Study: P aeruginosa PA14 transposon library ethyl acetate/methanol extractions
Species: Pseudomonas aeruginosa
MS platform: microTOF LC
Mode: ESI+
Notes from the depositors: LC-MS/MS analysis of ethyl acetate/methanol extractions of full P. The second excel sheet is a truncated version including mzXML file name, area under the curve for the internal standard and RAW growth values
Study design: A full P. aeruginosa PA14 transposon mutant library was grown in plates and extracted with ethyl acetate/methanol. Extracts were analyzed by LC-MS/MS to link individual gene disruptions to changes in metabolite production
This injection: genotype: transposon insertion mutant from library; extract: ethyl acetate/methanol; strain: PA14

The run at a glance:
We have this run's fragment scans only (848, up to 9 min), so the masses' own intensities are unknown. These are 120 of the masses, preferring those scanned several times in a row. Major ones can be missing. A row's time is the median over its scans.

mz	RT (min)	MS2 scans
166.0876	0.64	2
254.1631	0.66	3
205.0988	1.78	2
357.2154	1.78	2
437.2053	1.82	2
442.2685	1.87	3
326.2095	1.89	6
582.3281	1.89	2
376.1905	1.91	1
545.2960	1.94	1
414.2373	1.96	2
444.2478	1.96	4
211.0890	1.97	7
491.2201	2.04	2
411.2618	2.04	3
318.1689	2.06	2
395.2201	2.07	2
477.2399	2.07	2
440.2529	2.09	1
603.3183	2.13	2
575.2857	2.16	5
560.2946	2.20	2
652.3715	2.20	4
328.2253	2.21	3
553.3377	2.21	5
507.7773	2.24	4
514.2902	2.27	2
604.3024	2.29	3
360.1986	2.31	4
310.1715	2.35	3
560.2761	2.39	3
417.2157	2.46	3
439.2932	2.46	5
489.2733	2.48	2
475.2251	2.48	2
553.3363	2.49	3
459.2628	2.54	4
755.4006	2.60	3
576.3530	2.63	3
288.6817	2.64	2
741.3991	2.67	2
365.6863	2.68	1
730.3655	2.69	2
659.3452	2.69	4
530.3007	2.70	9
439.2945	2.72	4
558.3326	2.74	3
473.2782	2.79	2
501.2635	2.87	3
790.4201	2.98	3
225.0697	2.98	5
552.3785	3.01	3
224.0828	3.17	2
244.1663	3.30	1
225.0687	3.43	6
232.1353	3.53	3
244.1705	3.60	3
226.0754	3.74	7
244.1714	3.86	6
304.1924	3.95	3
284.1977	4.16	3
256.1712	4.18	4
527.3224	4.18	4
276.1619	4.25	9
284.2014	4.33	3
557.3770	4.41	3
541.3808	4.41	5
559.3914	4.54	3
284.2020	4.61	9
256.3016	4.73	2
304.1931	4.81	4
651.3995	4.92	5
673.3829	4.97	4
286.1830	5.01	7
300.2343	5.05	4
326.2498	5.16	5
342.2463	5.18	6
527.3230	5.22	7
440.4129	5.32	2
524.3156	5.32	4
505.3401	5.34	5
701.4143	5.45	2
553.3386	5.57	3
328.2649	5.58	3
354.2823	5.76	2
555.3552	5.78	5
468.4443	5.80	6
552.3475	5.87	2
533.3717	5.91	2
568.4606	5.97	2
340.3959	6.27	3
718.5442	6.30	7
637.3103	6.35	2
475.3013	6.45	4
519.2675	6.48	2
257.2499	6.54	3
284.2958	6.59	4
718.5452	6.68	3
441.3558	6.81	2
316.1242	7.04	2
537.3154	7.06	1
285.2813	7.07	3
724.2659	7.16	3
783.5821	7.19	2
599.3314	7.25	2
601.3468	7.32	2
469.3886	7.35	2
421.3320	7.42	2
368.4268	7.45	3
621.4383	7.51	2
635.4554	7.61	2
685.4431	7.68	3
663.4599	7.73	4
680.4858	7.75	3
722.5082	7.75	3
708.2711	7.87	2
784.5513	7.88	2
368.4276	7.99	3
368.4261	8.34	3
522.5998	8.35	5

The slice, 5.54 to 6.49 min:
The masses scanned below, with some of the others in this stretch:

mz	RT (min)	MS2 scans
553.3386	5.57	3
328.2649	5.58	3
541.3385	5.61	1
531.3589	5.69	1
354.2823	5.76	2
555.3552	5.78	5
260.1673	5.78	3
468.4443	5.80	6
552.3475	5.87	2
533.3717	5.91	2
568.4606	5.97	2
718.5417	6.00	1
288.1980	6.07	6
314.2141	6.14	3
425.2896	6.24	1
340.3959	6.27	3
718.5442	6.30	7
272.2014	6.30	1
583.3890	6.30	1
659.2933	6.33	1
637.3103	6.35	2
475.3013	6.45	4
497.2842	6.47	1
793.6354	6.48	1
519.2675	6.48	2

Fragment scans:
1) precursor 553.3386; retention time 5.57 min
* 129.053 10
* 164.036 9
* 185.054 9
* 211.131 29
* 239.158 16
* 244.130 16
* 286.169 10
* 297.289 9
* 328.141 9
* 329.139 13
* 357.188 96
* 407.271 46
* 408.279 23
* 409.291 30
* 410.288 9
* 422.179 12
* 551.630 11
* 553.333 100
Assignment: Likely formula C28H50O9 ([M+Na]+, ion C28H50NaO9+). Confidence 0.92. Class: Fatty Acyls. A better scan would help confirm this.
Candidates for C28H50O9 [M+Na]+, with the chance of each: CCCCCCC=CCC(CC(=O)OC(CCCCCCC)CC(=O)O)OC1OC(C)C(O)C(O)C1O (0.18); CCCCCCCC=CC(CC(=O)O)OC(=O)CC(CCCCCCC)OC1OC(C)C(O)C(O)C1O (in silico) (0.06); other (0.76)

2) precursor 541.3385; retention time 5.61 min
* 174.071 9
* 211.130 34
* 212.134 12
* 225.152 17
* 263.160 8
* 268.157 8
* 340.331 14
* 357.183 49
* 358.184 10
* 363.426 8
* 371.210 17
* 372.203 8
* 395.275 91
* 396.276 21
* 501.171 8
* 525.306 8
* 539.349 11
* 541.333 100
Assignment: Likely formula C27H50O9 ([M+Na]+, ion C27H50NaO9+). A better scan would help confirm this. Confidence 0.85.
Candidates for C27H50O9 [M+Na]+, with the chance of each: CCCCCCCCC(CC(=O)OC(CCCCCCC)CC(=O)O)OC1OC(C)C(O)C(O)C1O (0.05); CCCCCCCCC(CC(=O)O)OC(=O)CC(CCCCCCC)OC1OC(C)C(O)C(O)C1O (in silico) (0.05); other (0.90)
Assigned peaks: 211.130 = C10H20NaO3+; 263.160 = C14H24NaO3+; 371.210 = C19H31O7+; 395.275 = C21H40NaO5+ loss of C6H10O4; 525.306 = C26H46NaO9+ loss of CH4; 541.333 = C27H50NaO9+ (precursor)

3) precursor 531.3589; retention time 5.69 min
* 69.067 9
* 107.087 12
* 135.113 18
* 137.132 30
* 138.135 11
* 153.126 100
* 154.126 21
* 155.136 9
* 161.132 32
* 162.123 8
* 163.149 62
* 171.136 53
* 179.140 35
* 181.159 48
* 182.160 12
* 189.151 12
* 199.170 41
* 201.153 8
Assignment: Best ion formula, uncertain: C28H51O9+. A better scan would help confirm this. Confidence 0.76.
Candidates for C28H50O9 [M+H]+, with the chance of each: CCCCC=CCCCC(CC(=O)OC(CCCCCCC)CC(=O)O)OC1OC(C)C(O)C(O)C1O (0.22); CCCCCCC=CCC(CC(=O)OC(CCCCCCC)CC(=O)O)OC1OC(C)C(O)C(O)C1O (0.20); other (0.58)
Assigned peaks: 107.087 = C8H11+; 137.132 = C10H17+; 153.126 = C10H17O+; 161.132 = C12H17+; 163.149 = C12H19+; 181.159 = C12H21O+; 199.170 = C12H23O2+

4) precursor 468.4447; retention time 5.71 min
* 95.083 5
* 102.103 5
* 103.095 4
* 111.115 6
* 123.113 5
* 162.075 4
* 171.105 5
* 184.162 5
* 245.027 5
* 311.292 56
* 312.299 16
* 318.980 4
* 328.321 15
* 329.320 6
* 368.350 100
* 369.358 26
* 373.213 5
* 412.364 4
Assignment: Tentatively CCCCCCCCCCCCCCCCCC(=O)OCCN1C(C)(C)CC(O)CC1(C)C or a related isomer (C29H57NO3, [M+H]+). Confidence 0.60. Class: Fatty Acyls.
Assigned peaks: 111.115 = C8H15+; 311.292 = C20H39O2+ loss of C9H19NO; 328.321 = C20H42NO2+ loss of C9H16O; 368.350 = C23H46NO2+ loss of C6H12O

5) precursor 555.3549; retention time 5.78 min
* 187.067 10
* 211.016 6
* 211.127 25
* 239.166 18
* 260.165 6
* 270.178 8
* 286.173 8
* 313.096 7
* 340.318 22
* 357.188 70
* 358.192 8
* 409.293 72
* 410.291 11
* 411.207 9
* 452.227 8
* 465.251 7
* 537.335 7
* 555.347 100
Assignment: Tentatively CCCCCCCCCC(CC(=O)O)OC(=O)CC(CCCCCCC)OC1OC(C)C(O)C(O)C1O or a related isomer (C28H52O9, [M+Na]+). Confidence 0.52. Class: Fatty Acyls. A better scan would help confirm this.
Candidates for C28H52O9 [M+Na]+, with the chance of each: CCCCCCCCCC(CC(=O)O)OC(=O)CC(CCCCCCC)OC1OC(C)C(O)C(O)C1O (0.40); CCCCCCCCCC(CC(=O)OC(CCCCCCC)CC(=O)O)OC1OC(C)C(O)C(O)C1O (0.10); other (0.50)
Assigned peaks: 239.166 = C14H23O3+; 409.293 = C22H42NaO5+ loss of C6H10O4; 537.335 = C28H50NaO8+ loss of H2O; 555.347 = C28H52NaO9+ (precursor)

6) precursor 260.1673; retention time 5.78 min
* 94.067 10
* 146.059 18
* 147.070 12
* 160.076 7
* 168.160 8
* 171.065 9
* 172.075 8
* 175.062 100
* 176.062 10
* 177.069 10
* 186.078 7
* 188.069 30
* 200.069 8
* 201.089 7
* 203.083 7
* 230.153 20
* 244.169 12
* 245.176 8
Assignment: Best ion formula, uncertain: C16H22NO2+. Confidence 0.59. Class: Quinolines and derivatives.
Candidates for C16H21NO2 [M+H]+, with the chance of each: 2-heptyl-3-hydroxy-4(1H)-Quinolone, CCCCCCCc1nc2ccccc2c(O)c1O (0.32); other (0.68)
Assigned peaks: 94.067 = C6H8N+ loss of C10H14O2; 146.059 = C9H8NO+ loss of C7H14O; 160.076 = C10H10NO+ loss of C6H12O; 172.075 = C11H10NO+ loss of C5H12O; 188.069 = C11H10NO2+ loss of C5H12; 201.089 = C13H13O2+ loss of C3H9N; 230.153 = C15H20NO+ loss of CH2O

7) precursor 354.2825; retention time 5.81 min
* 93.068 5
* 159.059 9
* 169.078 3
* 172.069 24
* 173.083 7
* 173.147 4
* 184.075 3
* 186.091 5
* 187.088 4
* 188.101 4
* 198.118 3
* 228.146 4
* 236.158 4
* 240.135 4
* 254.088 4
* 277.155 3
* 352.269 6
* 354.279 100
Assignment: Best ion formula, uncertain: C24H36NO+. A better scan would help confirm this.

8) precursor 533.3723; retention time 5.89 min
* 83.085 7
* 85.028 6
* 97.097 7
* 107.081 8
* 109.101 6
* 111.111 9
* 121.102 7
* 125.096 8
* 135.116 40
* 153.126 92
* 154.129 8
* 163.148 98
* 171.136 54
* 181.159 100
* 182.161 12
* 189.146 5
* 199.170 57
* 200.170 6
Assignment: Tentatively CCCCCCCCCC(CC(=O)OC(CCCCCCC)CC(=O)O)OC1OC(C)C(O)C(O)C1O or a related isomer (C28H52O9, [M+H]+). Confidence 0.52. Class: Fatty Acyls.
Candidates for C28H52O9 [M+H]+, with the chance of each: CCCCCCCCCC(CC(=O)OC(CCCCCCC)CC(=O)O)OC1OC(C)C(O)C(O)C1O (0.26); CCCCCCCCCC(CC(=O)O)OC(=O)CC(CCCCCCC)OC1OC(C)C(O)C(O)C1O (0.18); other (0.56)
Assigned peaks: 83.085 = C6H11+; 85.028 = C4H5O2+; 109.101 = C8H13+; 121.102 = C9H13+; 125.096 = C8H13O+; 135.116 = C10H15+; 153.126 = C10H17O+; 163.148 = C12H19+; 171.136 = C10H19O2+; 181.159 = C12H21O+; 199.170 = C12H23O2+

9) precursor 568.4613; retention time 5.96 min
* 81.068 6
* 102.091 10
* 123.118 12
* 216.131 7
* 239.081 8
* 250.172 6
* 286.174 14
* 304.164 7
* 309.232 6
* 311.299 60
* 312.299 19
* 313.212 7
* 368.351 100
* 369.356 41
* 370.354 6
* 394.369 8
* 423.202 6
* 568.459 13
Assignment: Likely formula C33H61NO6 ([M+H]+, ion C33H62NO6+). Confidence 0.83.
Candidates for C33H61NO6 [M+H]+, with the chance of each: CCCCCCCCCCCCCCCCCC(=O)OCCN1C(C)(C)CC(OC(=O)CCC(=O)O)CC1(C)C (in silico) (0.22); other (0.78)
Assigned peaks: 102.091 = C5H12NO+; 123.118 = C9H15+; 368.351 = C23H46NO2+; 394.369 = C25H48NO2+ loss of C8H14O4; 568.459 = C33H62NO6+ (precursor)

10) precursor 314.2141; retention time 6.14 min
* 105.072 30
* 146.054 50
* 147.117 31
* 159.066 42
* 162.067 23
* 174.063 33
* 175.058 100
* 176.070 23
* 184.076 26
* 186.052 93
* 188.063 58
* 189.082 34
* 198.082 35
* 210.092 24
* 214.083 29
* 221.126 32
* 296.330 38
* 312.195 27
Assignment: Best ion formula, uncertain: C20H28NO2+. A better scan would help confirm this. Some main peaks are unassigned, so the spectrum may be mixed.

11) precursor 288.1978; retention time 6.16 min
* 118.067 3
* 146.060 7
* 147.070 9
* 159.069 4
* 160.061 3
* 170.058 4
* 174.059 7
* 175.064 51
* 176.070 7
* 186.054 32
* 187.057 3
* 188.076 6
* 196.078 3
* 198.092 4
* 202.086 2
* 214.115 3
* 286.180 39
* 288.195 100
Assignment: Composition C18H26NO2+; not identified further.

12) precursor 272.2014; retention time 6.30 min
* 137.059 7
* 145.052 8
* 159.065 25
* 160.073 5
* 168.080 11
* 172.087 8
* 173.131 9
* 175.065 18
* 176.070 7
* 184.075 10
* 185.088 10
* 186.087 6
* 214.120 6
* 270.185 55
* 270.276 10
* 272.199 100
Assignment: Likely formula C18H25NO ([M+H]+, ion C18H26NO+).

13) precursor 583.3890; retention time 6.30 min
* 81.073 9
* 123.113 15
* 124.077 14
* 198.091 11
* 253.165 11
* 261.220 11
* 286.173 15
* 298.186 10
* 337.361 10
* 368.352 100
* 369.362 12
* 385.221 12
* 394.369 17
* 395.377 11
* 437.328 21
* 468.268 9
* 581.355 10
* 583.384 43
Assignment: Best ion formula, uncertain: C30H56NaO9+. A better scan would help confirm this.

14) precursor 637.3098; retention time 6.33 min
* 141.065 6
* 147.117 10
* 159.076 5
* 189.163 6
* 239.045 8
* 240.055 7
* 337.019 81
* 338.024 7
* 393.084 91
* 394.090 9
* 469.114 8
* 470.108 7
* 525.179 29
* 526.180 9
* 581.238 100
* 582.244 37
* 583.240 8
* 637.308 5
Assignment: Best ion formula, uncertain: C33H51O8P2+. Confidence 0.58.
Candidates for C33H50O8P2 [M+H]+, with the chance of each: CC(C)(C)c1ccc(OP2(=O)OCC3(CO2)COP(=O)(Oc2ccc(C(C)(C)C)cc2C(C)(C)C)OC3)c(C(C)(C)C)c1 (0.47); other (0.53)
Assigned peaks: 147.117 = C11H15+; 189.163 = C14H21+; 393.084 = C15H23O8P2+; 469.114 = C21H27O8P2+ loss of C12H24; 525.179 = C25H35O8P2+ loss of C8H16; 581.238 = C29H43O8P2+ loss of C4H8; 637.308 = C33H51O8P2+ (precursor)

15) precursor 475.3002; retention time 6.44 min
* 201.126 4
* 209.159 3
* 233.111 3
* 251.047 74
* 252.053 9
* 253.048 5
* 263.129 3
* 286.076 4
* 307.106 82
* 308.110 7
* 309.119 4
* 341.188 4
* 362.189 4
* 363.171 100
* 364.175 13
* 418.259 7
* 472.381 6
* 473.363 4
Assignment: Likely formula C28H43O4P ([M+H]+, ion C28H44O4P+). Confidence 0.87. Class: Organic phosphoric acids and derivatives.
Assigned peaks: 307.106 = C16H20O4P+ loss of C12H24; 363.171 = C20H28O4P+ loss of C8H16

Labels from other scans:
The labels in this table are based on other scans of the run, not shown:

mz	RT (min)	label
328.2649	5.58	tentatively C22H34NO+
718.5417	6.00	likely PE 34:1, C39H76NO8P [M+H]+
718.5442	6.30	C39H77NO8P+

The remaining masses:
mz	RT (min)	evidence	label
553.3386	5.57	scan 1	probably C28H50O9 [M+Na]+
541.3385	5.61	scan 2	probably C27H50O9 [M+Na]+
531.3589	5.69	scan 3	tentatively C28H51O9+
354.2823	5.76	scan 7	tentatively C24H36NO+
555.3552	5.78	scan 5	tentatively CCCCCCCCCC(CC(=O)O)OC(=O)CC(CCCCCCC)OC1OC(C)C(O)C(O)C1O or an isomer, C28H52O9 [M+Na]+
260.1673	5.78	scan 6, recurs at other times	tentatively C16H22NO2+ (perhaps background, or a peak's tail)
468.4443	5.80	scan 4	tentatively CCCCCCCCCCCCCCCCCC(=O)OCCN1C(C)(C)CC(O)CC1(C)C or an isomer, C29H57NO3 [M+H]+, usually a lab contaminant
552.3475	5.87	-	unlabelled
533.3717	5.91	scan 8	tentatively CCCCCCCCCC(CC(=O)OC(CCCCCCC)CC(=O)O)OC1OC(C)C(O)C(O)C1O or an isomer, C28H52O9 [M+H]+
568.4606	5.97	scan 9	probably C33H61NO6 [M+H]+
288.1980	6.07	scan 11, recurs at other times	probably C18H26NO2+ (perhaps background, or a peak's tail)
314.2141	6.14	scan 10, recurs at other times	tentatively C20H28NO2+ (the spectrum may be mixed) (perhaps background, or a peak's tail)
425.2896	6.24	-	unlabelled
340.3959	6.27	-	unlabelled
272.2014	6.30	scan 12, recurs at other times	probably C18H25NO [M+H]+ (perhaps background, or a peak's tail)
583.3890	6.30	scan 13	tentatively C30H56NaO9+
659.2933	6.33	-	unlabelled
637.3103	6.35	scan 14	tentatively C33H51O8P2+
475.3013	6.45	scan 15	probably C28H43O4P [M+H]+
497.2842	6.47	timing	probably [M+Na]+ of the molecule that gives 475.3013 (C28H43O4P)
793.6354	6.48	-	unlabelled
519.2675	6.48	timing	probably [M+2Na-H]+ of the molecule that gives 475.3013 (C28H43O4P)

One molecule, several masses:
- At 6.45 min, 3 masses probably come from one molecule, C28H43O4P: 475.3013 [M+H]+, 497.2842 [M+Na]+ and 519.2675 [M+2Na-H]+.